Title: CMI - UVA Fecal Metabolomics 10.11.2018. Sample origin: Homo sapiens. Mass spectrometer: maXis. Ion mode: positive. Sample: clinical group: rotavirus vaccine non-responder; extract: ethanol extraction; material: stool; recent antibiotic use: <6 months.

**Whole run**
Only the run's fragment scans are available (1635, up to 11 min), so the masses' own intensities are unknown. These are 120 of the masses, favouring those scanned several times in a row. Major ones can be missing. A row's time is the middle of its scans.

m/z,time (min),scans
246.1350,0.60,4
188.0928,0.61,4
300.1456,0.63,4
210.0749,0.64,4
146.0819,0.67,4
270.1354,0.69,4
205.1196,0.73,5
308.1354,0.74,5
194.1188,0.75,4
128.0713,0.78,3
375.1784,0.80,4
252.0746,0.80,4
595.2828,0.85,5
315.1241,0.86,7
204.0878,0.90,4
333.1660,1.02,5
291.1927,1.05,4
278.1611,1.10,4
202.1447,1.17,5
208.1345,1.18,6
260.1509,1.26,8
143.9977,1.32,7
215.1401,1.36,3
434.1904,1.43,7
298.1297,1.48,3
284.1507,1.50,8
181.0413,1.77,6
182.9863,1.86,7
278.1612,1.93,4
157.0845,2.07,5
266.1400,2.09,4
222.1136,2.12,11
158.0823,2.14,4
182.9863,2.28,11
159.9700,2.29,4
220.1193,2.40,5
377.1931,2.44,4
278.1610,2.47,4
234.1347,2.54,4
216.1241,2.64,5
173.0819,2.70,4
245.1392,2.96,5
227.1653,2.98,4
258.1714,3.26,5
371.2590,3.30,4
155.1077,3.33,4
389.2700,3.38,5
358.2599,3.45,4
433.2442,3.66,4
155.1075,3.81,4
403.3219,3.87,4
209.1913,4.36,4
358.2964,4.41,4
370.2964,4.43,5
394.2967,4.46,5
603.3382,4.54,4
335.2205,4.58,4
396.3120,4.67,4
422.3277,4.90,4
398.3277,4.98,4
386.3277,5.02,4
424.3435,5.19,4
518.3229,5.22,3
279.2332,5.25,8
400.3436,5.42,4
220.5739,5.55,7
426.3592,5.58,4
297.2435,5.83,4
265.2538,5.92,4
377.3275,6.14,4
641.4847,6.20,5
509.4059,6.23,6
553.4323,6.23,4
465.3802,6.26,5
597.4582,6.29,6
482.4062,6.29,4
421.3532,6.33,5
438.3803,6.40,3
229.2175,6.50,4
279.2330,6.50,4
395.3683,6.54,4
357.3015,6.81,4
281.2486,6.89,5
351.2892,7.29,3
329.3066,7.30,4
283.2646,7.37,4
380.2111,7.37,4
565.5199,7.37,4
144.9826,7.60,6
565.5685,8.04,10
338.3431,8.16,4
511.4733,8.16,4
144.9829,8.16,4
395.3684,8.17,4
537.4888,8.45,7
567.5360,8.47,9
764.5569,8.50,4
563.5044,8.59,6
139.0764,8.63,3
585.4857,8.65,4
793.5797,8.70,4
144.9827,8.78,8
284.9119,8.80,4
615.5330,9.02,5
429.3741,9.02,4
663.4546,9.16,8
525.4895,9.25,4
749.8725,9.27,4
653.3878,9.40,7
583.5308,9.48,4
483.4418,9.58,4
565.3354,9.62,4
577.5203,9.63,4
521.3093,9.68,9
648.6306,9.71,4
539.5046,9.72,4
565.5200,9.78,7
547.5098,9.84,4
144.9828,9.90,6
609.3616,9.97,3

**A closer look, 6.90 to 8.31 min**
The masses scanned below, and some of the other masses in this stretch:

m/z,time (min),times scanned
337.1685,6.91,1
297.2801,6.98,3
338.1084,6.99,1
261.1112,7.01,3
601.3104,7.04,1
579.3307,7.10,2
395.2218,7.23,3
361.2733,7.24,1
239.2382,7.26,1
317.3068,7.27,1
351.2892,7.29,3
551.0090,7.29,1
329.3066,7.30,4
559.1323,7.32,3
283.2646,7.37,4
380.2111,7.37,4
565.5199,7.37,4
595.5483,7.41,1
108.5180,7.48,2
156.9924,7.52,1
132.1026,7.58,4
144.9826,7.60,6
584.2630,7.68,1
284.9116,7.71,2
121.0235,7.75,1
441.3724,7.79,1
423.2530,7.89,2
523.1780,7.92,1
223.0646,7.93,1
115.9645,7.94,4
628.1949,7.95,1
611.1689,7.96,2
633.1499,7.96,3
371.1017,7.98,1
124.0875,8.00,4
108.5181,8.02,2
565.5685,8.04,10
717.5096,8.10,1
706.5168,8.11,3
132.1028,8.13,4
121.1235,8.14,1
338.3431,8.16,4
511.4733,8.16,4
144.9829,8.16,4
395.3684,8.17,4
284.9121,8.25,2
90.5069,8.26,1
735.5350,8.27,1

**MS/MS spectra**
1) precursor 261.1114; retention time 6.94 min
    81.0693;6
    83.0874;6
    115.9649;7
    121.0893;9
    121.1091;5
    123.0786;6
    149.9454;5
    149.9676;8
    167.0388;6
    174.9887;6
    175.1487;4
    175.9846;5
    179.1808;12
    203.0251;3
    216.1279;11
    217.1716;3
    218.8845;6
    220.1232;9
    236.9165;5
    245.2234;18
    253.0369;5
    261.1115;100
Best ion formula, uncertain: C13H18NaO4+. A better scan would help confirm this.

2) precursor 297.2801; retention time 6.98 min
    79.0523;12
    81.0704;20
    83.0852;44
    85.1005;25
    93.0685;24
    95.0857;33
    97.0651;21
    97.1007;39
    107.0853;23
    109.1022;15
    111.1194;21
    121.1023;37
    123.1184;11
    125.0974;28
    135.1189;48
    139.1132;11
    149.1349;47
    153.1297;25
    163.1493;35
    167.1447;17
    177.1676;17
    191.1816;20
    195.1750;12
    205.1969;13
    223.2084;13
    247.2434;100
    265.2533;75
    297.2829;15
Neutral losses: CH4O to 265.2533. A weak lead: FA 18:1 methyl ester, C19H36O2, [M+H]+.

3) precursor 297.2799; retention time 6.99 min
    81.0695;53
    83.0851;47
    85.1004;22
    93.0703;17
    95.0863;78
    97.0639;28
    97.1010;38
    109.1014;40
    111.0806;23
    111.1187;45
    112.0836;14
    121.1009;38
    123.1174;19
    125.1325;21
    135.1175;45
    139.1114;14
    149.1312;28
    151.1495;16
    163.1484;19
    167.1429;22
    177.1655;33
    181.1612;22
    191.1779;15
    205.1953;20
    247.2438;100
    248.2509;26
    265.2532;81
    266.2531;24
The ion is C19H37O2+.

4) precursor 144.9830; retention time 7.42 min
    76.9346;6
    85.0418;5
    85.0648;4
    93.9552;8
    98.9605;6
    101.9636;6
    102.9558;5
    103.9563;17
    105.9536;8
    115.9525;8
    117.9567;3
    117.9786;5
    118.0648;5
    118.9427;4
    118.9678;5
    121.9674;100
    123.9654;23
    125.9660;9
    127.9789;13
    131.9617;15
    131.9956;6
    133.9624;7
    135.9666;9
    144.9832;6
Likely inorganic or metal-containing ion.

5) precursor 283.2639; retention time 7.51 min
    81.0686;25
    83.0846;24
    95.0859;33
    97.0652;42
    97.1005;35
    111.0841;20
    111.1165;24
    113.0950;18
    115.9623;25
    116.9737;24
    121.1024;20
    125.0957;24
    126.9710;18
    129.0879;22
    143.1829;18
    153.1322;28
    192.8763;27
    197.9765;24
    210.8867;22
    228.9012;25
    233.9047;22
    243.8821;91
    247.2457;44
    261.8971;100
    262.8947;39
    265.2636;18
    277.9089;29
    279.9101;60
Assigned product ions: 97.1005 C7H13+, 97.0652 C6H9O+. Best ion formula, uncertain: C18H35O2+. Some main peaks are unassigned, so the spectrum may be mixed.

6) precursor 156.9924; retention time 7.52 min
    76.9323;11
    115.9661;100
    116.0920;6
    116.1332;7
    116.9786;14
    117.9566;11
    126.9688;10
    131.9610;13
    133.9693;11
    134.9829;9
Likely inorganic or metal-containing ion.

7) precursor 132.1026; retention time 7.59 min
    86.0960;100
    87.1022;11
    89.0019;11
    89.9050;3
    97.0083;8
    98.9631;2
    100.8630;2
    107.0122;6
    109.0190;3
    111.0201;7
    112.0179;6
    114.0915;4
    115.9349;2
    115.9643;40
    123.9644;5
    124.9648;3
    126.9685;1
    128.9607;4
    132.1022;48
Neutral losses: CH2O2 to 86.0960. Assigned ions: 114.0915 C6H12NO+, 86.0960 C5H12N+. Tentatively Leucine, CC(C)CC(N)C(=O)O or a related isomer (C6H13NO2, [M+H]+). Likely class: Carboxylic acids and derivatives.

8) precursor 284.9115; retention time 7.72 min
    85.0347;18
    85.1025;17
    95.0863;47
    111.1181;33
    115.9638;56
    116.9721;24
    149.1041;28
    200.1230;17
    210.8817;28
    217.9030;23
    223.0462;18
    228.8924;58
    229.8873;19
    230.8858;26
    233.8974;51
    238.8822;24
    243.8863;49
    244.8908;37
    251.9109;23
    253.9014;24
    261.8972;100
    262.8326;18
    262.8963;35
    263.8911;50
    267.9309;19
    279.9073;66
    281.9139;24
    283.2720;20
Likely inorganic or metal-containing ion.

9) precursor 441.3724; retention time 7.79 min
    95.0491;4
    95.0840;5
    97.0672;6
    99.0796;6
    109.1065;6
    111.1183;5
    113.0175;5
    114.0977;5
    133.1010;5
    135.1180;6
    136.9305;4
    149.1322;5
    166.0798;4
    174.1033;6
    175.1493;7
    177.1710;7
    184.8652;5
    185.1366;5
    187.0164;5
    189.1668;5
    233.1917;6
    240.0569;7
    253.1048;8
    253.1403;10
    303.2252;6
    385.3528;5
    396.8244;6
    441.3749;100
Best ion formula, uncertain: C30H49O2+. A better scan would help confirm this.

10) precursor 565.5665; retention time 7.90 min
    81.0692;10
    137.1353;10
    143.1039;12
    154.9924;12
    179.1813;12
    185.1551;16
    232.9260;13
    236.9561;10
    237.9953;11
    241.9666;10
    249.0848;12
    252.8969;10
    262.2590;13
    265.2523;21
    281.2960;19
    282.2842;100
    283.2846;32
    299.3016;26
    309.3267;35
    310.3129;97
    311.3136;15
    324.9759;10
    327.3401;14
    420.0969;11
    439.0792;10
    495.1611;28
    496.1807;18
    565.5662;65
The ion is C36H73N2O2+. A better scan would help confirm this.

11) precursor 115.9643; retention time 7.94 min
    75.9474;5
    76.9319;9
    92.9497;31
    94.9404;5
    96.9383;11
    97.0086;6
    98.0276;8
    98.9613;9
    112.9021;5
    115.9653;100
Likely inorganic or metal-containing ion.

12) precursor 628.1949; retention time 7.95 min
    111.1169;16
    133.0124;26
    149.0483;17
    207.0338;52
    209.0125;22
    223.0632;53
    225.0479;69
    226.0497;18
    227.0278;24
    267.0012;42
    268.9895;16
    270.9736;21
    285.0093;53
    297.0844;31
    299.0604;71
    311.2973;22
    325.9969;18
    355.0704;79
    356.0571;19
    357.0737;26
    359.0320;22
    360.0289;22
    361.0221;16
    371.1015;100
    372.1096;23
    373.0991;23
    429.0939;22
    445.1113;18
Likely siloxane background ion. A better scan would help confirm this.

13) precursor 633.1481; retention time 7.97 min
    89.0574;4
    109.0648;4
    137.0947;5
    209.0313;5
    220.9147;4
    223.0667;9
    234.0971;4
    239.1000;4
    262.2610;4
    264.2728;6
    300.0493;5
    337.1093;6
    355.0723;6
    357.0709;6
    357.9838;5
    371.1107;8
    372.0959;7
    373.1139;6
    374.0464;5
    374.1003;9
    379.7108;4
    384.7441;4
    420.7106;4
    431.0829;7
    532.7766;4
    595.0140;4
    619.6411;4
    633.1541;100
Best ion formula, uncertain: C33H31Cl2N4O3S+. A better scan would help confirm this.

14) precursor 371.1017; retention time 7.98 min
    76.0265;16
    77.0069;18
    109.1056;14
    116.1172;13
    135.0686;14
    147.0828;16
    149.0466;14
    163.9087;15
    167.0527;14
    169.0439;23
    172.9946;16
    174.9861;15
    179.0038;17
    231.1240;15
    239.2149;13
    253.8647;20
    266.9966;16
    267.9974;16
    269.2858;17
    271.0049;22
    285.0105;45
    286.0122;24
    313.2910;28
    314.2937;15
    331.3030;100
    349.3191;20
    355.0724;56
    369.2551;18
Unassigned.

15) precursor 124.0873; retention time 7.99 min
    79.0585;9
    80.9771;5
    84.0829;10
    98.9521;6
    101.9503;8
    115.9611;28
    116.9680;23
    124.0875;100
Best ion formula, uncertain: C6H10N3+.

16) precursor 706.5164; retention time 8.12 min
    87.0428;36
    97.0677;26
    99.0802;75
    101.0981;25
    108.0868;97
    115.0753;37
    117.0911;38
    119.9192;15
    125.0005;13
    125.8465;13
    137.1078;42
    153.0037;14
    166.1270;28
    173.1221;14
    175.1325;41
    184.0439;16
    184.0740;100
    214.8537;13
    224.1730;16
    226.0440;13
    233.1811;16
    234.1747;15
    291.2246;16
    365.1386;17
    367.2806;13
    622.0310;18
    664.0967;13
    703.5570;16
Small ions: 137.1078 C8H13N2+.

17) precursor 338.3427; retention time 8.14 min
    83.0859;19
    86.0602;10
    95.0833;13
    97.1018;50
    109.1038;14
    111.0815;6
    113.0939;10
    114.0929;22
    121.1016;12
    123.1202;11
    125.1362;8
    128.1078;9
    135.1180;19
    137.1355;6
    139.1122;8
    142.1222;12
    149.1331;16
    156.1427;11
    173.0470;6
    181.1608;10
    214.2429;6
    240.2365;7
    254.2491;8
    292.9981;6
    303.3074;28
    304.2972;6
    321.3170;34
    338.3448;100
Neutral losses: NH3 to 321.3170. Assigned product ions: 321.3170 C22H41O+, 97.1018 C7H13+. Likely the lipid FA 22:1 amide (C22H43NO, [M+H]+).

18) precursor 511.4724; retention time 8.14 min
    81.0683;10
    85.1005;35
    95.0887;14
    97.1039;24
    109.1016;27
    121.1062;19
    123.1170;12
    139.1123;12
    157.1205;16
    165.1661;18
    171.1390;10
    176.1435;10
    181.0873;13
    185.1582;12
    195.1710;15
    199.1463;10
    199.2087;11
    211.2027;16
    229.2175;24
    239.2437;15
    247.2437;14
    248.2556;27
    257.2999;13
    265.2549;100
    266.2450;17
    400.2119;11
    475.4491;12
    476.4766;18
Neutral losses: 2 H2O to 475.4491. Fragments: 265.2549 C18H33O+, 85.1005 C6H13+. Best ion formula, uncertain: C32H63O4+.

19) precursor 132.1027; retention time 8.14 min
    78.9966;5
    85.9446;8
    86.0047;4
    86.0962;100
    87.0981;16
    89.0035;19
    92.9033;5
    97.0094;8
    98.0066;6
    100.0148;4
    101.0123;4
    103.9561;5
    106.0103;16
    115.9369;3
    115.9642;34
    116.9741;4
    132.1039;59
Neutral losses: CH2O2 to 86.0962. Ion C6H14NO2+, likely [M+H]+ of C6H13NO2; structure open. Likely class: Carboxylic acids and derivatives. A better scan would help confirm this.
Candidates for C6H13NO2 [M+H]+, with the chance of each: Leucine, CC(C)CC(N)C(=O)O: 0.12 | Isoleucine, CCC(C)C(N)C(=O)O: 0.05 | not listed: 0.83

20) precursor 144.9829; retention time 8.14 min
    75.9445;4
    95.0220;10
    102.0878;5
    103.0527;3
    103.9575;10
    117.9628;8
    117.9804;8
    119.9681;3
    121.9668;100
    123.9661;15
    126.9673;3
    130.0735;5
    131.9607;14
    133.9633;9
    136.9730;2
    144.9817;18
Likely inorganic or metal-containing ion.

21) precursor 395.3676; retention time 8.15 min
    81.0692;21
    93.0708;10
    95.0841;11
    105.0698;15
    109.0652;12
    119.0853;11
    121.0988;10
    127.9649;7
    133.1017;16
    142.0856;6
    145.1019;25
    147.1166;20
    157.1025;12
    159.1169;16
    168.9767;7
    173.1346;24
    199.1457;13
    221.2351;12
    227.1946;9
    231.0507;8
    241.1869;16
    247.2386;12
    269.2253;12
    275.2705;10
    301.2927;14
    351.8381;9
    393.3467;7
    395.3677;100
The ion is C29H47+. A better scan would help confirm this.

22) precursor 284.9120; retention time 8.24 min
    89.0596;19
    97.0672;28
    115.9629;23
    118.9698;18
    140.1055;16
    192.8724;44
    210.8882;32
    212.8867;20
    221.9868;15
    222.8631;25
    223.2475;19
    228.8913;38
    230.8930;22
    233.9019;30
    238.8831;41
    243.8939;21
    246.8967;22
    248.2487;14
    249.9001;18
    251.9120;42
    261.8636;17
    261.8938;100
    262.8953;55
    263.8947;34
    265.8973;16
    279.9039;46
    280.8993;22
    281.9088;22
Likely inorganic or metal-containing ion.

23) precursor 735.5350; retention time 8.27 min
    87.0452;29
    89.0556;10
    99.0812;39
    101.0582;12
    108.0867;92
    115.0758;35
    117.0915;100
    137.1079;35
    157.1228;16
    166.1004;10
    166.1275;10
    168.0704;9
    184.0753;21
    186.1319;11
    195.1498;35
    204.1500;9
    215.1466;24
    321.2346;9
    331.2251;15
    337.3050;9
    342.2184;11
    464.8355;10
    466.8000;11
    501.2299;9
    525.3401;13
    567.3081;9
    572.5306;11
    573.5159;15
Small ions: 137.1079 C8H13N2+, 99.0812 C6H11O+, 87.0452 C4H7O2+.

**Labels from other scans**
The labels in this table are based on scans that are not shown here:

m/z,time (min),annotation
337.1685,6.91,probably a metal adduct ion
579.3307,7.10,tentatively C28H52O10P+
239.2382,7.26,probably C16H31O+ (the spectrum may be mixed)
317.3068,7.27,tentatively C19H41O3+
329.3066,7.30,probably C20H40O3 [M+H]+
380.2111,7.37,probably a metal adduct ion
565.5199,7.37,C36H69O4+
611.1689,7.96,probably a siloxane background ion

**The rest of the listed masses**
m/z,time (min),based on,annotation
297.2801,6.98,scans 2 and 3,"tentatively FA 18:1 methyl ester, C19H36O2 [M+H]+"
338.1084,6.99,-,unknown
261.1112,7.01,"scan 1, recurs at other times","tentatively C13H18NaO4+ (perhaps background, or a peak's tail)"
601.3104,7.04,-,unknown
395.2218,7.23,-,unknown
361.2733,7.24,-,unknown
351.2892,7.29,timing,probably [M+Na]+ of the molecule that gives 329.3066 (C20H40O3)
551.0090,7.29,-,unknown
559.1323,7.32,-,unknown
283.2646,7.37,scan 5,tentatively C18H35O2+ (the spectrum may be mixed)
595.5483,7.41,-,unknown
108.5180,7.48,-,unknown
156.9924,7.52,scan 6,probably an inorganic or metal-containing ion
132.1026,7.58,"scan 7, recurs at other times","tentatively Leucine or an isomer, C6H13NO2 [M+H]+ (perhaps background, or a peak's tail)"
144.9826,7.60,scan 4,probably an inorganic or metal-containing ion
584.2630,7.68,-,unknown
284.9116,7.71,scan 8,probably an inorganic or metal-containing ion
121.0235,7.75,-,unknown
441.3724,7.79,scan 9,tentatively C30H49O2+
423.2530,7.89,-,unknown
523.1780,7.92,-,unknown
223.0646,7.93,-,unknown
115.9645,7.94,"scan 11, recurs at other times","probably an inorganic or metal-containing ion (perhaps background, or a peak's tail)"
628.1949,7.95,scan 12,probably a siloxane background ion
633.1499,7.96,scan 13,tentatively C33H31Cl2N4O3S+
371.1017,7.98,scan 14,unknown
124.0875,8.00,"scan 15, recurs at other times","tentatively C6H10N3+ (perhaps background, or a peak's tail)"
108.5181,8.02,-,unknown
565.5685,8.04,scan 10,probably C36H73N2O2+
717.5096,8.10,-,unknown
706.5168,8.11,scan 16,unknown
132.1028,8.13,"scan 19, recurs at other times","probably C6H13NO2 [M+H]+ (perhaps background, or a peak's tail)"
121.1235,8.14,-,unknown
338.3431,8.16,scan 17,"likely FA 22:1 amide, C22H43NO [M+H]+, usually a lab contaminant"
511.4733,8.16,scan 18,tentatively C32H63O4+
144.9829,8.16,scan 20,probably an inorganic or metal-containing ion
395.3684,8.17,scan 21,probably C29H47+
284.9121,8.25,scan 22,probably an inorganic or metal-containing ion
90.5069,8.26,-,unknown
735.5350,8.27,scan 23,unknown

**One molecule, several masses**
- At 7.30 min, 2 masses probably come from one molecule, C20H40O3: 329.3066 [M+H]+ and 351.2892 [M+Na]+.